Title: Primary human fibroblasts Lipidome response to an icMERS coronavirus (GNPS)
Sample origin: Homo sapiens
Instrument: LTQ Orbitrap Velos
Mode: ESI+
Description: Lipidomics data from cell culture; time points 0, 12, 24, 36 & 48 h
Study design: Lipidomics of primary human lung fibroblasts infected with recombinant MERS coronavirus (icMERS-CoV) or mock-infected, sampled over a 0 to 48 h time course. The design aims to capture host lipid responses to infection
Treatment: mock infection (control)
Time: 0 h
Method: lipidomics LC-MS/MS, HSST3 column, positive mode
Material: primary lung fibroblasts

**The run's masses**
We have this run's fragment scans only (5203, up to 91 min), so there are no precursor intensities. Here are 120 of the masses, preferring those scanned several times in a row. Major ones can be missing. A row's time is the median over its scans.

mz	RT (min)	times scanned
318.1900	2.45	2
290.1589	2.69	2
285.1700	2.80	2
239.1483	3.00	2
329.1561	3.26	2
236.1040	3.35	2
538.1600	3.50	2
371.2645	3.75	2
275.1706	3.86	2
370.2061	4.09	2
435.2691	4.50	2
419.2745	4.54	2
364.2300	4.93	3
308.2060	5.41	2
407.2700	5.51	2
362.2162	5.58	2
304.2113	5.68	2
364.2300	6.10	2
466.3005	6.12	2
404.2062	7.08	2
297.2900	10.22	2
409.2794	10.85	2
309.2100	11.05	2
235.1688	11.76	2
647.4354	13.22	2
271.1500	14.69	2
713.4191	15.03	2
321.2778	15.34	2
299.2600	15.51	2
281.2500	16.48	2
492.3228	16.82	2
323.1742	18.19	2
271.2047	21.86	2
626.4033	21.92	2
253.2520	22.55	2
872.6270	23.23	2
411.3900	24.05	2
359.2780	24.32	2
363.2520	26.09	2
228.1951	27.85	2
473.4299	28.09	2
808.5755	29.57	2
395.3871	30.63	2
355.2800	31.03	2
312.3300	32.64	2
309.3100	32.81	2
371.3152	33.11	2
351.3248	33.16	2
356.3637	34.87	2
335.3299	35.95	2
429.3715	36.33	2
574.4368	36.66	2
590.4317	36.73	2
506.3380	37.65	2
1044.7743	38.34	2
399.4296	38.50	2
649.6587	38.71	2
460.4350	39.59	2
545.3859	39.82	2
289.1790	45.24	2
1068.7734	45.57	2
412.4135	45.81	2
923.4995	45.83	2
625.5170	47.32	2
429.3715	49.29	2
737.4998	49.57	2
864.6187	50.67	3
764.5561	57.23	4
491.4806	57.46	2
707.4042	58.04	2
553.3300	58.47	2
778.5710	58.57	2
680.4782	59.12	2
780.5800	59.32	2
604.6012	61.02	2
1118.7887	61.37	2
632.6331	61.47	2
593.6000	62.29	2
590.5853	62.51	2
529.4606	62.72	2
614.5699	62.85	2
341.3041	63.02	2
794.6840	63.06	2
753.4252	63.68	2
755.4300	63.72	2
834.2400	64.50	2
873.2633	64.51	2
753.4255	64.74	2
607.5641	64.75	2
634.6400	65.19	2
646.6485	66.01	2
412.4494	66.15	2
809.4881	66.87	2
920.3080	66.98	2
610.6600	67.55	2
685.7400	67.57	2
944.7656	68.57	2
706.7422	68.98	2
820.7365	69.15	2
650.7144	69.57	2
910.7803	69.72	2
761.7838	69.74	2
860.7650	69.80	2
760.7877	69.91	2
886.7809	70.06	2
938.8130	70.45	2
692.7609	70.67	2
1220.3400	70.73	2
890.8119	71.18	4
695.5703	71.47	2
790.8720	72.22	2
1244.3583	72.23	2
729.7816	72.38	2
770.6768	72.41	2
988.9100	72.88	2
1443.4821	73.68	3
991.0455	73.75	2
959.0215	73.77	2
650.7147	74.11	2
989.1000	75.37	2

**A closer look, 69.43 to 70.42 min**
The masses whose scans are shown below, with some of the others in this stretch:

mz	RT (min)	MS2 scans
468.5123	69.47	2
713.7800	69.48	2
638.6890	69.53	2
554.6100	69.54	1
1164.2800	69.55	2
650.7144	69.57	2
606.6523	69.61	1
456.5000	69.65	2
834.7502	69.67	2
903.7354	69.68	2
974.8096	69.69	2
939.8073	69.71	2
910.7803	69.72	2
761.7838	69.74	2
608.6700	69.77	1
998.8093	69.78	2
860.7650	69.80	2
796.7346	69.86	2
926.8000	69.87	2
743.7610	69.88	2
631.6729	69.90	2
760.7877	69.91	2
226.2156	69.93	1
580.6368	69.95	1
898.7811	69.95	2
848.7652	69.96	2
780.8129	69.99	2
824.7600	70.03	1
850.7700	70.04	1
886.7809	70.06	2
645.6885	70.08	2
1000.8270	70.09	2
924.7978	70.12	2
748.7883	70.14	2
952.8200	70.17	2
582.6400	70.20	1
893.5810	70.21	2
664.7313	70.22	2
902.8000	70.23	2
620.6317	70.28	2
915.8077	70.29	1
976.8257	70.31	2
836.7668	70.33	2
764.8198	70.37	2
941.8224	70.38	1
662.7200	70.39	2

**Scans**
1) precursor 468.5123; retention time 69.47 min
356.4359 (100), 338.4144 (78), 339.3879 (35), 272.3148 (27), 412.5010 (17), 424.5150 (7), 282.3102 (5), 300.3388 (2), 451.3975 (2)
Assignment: Composition C31H66NO+; not identified further. A better scan would help confirm this.

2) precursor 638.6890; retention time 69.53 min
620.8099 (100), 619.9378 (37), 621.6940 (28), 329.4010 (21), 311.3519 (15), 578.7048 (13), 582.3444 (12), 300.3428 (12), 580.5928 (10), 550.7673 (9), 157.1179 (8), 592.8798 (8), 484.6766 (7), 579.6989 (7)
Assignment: Likely inorganic or metal-containing ion. (p = 0.65)

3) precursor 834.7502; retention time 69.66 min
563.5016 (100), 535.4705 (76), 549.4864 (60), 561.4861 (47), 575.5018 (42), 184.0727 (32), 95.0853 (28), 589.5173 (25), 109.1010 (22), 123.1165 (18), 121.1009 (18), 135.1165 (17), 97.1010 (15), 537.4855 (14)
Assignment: triacylglycerol; TG 49:2; C52H96O6; [M+NH4]+.
Peak assignments:
- 95.0853 C7H11+
- 97.1010 C7H13+
- 109.1010 C8H13+
- 121.1009 C9H13+
- 123.1165 C9H15+
- 135.1165 C10H15+
- 535.4705 C34H63O4+
- 537.4855 C34H65O4+
- 549.4864 C35H65O4+
- 561.4861 C36H65O4+
- 563.5016 C36H67O4+
- 575.5018 C37H67O4+
- 589.5173 C38H69O4+

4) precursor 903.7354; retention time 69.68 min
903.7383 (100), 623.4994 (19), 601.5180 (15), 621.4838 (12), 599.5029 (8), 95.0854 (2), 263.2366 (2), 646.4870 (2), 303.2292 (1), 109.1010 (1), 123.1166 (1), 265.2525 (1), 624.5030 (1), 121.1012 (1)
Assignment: Ion C57H100NaO6+, likely [M+Na]+ of C57H100O6; structure open. (p = 0.95).
Peak assignments:
- 95.0854 C7H11+
- 109.1010 C8H13+
- 121.1012 C9H13+
- 123.1166 C9H15+
- 263.2366 C18H31O+
- 265.2525 C18H33O+
- 303.2292 C18H32NaO2+
- 903.7383 precursor

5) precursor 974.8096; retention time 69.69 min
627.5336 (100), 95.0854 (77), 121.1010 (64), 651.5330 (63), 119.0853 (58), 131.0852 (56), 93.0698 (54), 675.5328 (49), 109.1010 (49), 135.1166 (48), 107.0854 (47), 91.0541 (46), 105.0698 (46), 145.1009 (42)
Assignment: Level 3: TG 60:9 | C63H104O6 | [M+NH4]+.
Peak assignments:
- 91.0541 C7H7+
- 93.0698 C7H9+
- 95.0854 C7H11+
- 105.0698 C8H9+
- 107.0854 C8H11+
- 109.1010 C8H13+
- 119.0853 C9H11+
- 121.1010 C9H13+
- 131.0852 C10H11+
- 135.1166 C10H15+
- 145.1009 C11H13+
- 627.5336 C41H71O4+
- 651.5330 C43H71O4+
- 675.5328 C45H71O4+

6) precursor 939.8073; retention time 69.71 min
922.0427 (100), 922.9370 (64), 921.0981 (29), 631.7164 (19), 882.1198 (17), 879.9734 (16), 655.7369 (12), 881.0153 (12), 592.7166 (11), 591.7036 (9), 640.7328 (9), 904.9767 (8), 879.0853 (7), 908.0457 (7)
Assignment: Tentative composition C59H107N2O6+. This ion alone may not settle the call.

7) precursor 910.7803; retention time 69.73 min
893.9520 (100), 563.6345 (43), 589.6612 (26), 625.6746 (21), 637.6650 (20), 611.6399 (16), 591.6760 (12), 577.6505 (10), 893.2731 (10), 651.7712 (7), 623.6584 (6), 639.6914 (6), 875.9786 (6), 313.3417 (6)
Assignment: Tentative composition C58H104NO6+.

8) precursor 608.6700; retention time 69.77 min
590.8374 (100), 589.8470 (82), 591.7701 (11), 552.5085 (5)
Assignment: Likely inorganic or metal-containing ion. (p = 0.65)

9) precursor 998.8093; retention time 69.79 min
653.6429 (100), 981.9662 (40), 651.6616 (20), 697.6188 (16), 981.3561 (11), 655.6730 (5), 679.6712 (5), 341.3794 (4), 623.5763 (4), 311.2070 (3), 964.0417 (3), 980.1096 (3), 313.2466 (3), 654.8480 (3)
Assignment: Tentative composition C65H108NO6+.
Peak assignments:
- 651.6616 C43H87O3+
- 653.6429 C42H85O4+
- 655.6730 C46H87O+
- 679.6712 C48H87O+

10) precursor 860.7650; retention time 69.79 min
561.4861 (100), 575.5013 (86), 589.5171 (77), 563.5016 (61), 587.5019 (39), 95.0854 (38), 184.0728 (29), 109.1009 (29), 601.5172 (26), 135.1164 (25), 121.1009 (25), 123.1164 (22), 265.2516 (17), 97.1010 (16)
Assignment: triacylglycerol; TG 51:3; C54H98O6; [M+NH4]+. Only the total of carbons and double bonds is known.
Peak assignments:
- 95.0854 C7H11+
- 97.1010 C7H13+
- 109.1009 C8H13+
- 121.1009 C9H13+
- 123.1164 C9H15+
- 135.1164 C10H15+
- 265.2516 C18H33O+
- 561.4861 C36H65O4+
- 563.5016 C36H67O4+
- 575.5013 C37H67O4+
- 587.5019 C38H67O4+
- 589.5171 C38H69O4+
- 601.5172 C39H69O4+

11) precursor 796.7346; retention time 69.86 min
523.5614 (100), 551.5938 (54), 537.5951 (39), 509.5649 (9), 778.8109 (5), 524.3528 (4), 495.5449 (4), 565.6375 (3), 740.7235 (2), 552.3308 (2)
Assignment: Tentative composition C49H98NO6+. A better scan would help confirm this.

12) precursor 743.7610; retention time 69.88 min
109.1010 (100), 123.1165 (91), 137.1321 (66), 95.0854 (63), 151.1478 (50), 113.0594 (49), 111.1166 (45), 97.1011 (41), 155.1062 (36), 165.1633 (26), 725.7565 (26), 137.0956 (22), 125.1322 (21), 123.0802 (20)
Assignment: Tentative formulas, best first: C51H99O2+ 0.83. The first would be C51H98O2 as [M+H]+. Assuming C51H99O2+: assigned product ions: 165.1633 C12H21+, 155.1062 C9H15O2+, 151.1478 C11H19+, 137.1321 C10H17+, 137.0956 C9H13O+, 125.1322 C9H17+, 123.1165 C9H15+, 123.0802 C8H11O+, 113.0594 C6H9O2+, 111.1166 C8H15+, 109.1010 C8H13+, 97.1011 C7H13+, 95.0854 C7H11+. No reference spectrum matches.

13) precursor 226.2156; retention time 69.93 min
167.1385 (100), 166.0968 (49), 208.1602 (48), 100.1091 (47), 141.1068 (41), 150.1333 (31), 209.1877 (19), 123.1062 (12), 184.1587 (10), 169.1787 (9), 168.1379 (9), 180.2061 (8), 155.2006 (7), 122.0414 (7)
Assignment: Tentative composition C14H28NO+. Some main peaks are unassigned, so the spectrum may be mixed.

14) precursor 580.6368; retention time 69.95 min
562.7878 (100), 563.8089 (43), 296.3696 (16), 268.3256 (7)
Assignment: Likely inorganic or metal-containing ion. A better scan would help confirm this. (p = 0.78)

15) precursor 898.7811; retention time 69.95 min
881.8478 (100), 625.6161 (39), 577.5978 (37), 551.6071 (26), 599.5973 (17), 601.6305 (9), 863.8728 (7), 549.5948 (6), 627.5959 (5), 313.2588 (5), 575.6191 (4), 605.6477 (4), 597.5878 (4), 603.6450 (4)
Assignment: Tentative composition C57H104NO6+.

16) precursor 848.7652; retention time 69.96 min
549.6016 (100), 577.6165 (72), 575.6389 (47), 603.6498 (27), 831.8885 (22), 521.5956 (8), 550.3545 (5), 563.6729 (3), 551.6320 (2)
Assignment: Composition C53H102NO6+; not identified further. A better scan would help confirm this.

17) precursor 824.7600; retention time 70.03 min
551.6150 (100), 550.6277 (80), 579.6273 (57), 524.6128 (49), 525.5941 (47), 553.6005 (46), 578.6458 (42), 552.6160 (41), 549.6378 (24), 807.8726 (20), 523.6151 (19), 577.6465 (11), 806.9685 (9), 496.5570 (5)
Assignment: Tentative composition C51H100NO6+. The selected precursor is its M+2 isotope peak.

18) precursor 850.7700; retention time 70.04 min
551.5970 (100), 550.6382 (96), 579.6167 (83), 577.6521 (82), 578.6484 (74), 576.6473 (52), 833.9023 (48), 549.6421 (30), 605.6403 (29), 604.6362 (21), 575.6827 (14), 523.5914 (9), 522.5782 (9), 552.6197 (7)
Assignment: Tentative composition C53H102NO6+. The selected precursor is its M+2 isotope peak.

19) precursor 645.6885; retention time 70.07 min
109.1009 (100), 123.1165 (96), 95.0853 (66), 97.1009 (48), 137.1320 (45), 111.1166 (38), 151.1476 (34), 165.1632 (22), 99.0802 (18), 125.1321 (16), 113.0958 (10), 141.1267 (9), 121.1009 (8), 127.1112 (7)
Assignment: Tentative composition C45H89O+. (p = 0.56).
Peak assignments:
- 95.0853 C7H11+
- 97.1009 C7H13+
- 99.0802 C6H11O+
- 109.1009 C8H13+
- 111.1166 C8H15+
- 113.0958 C7H13O+
- 121.1009 C9H13+
- 123.1165 C9H15+
- 125.1321 C9H17+
- 127.1112 C8H15O+
- 137.1320 C10H17+
- 141.1267 C9H17O+
- 151.1476 C11H19+
- 165.1632 C12H21+

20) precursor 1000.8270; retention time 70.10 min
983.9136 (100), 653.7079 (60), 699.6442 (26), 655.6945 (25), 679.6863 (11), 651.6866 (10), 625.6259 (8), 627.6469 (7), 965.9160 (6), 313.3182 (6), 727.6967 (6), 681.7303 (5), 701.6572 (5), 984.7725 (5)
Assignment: Tentative composition C65H110NO6+.

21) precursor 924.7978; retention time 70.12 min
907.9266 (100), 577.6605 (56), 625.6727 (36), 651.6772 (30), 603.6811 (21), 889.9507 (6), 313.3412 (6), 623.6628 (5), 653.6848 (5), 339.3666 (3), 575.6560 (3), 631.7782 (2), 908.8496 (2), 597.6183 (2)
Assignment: Tentative composition C59H106NO6+.

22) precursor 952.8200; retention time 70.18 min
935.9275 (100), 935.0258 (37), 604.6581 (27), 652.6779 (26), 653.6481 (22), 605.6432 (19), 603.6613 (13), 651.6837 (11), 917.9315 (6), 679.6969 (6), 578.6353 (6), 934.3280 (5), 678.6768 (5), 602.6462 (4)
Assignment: Tentative composition C61H108NO6+. The selected precursor is its M+2 isotope peak.

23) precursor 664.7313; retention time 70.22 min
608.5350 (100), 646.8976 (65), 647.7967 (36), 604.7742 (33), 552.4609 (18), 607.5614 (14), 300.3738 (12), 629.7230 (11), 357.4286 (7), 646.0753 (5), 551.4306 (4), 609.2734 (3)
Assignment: Likely inorganic or metal-containing ion. (p = 0.65)

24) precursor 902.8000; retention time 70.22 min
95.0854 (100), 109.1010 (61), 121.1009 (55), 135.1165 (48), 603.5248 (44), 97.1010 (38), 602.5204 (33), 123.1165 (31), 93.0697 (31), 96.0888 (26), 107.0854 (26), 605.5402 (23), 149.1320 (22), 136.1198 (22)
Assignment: By mass alone: 149.1320 C11H17+, 135.1165 C10H15+, 123.1165 C9H15+, 121.1009 C9H13+, 109.1010 C8H13+, 107.0854 C8H11+, 97.1010 C7H13+, 95.0854 C7H11+, 93.0697 C7H9+. No formula scored well. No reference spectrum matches.

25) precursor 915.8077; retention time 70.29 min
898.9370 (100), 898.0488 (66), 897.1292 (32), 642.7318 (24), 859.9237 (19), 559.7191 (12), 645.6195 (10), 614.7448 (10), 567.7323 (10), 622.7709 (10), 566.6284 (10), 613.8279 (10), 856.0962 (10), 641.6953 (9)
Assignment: Tentative composition C57H107N2O6+. This ion alone may not settle the call.

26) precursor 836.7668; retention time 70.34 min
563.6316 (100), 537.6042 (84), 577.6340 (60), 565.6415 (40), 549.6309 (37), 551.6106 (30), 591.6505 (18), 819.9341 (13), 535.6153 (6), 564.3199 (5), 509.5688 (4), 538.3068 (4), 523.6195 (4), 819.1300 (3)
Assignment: Composition C52H102NO6+; not identified further. A better scan would help confirm this.

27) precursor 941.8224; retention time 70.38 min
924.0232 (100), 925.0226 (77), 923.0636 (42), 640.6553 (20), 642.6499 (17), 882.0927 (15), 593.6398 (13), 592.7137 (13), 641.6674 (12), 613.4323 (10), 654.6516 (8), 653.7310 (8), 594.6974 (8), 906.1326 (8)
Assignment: Tentative composition C59H109N2O6+. This ion alone may not settle the call.

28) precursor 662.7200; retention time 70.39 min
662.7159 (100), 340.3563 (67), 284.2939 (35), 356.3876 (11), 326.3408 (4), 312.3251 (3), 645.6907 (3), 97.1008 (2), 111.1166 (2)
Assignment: Tentative composition C45H92NO+. (p = 0.67).
Peak assignments:
- 284.2939 C18H38NO+
- 326.3408 C21H44NO+
- 340.3563 C22H46NO+
- 356.3876 C23H50NO+
- 662.7159 precursor
Chance of each structure for C45H91NO [M+H]+:
- CCCCCCCCCCCCCCCCCCCCCCCNC(=O)CCCCCCCCCCCCCCCCCCCCC (in silico) 0.17
- something else 0.83

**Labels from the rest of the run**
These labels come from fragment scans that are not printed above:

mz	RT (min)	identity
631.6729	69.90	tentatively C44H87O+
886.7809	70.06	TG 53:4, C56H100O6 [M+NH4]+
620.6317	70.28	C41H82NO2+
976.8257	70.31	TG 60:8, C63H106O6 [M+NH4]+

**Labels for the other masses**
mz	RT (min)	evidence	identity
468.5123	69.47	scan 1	probably C31H66NO+
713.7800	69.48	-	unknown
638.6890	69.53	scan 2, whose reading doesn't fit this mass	unknown
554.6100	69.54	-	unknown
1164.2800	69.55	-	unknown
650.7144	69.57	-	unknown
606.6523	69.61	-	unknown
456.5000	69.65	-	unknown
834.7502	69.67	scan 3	TG 49:2, C52H96O6 [M+NH4]+
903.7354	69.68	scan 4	probably C57H100O6 [M+Na]+
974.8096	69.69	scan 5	TG 60:9, C63H104O6 [M+NH4]+
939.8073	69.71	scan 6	tentatively C59H107N2O6+
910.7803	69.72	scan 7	tentatively C58H104NO6+
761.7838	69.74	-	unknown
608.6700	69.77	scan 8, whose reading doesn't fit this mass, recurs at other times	unknown (perhaps background, or a peak's tail)
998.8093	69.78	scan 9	tentatively C65H108NO6+
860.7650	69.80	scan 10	TG 51:3, C54H98O6 [M+NH4]+
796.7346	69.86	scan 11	tentatively C49H98NO6+
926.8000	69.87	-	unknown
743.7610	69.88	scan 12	unknown
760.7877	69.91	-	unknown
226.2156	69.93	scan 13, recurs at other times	tentatively C14H28NO+ (the spectrum may be mixed) (perhaps background, or a peak's tail)
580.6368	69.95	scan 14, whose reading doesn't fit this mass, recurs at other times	unknown (perhaps background, or a peak's tail)
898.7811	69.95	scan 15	tentatively C57H104NO6+
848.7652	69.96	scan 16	probably C53H102NO6+
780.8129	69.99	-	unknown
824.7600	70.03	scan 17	perhaps an isotope peak of C51H100NO6+
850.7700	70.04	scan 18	perhaps an isotope peak of C53H102NO6+
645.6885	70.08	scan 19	tentatively C45H89O+
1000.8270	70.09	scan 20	tentatively C65H110NO6+
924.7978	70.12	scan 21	tentatively C59H106NO6+
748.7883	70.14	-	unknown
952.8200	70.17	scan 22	perhaps an isotope peak of C61H108NO6+
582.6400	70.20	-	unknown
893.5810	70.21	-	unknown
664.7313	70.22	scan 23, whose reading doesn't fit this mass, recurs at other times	unknown (perhaps background, or a peak's tail)
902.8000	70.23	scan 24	unknown
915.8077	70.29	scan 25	tentatively C57H107N2O6+
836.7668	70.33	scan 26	probably C52H102NO6+
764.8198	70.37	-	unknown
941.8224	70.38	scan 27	tentatively C59H109N2O6+
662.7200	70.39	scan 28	tentatively C45H92NO+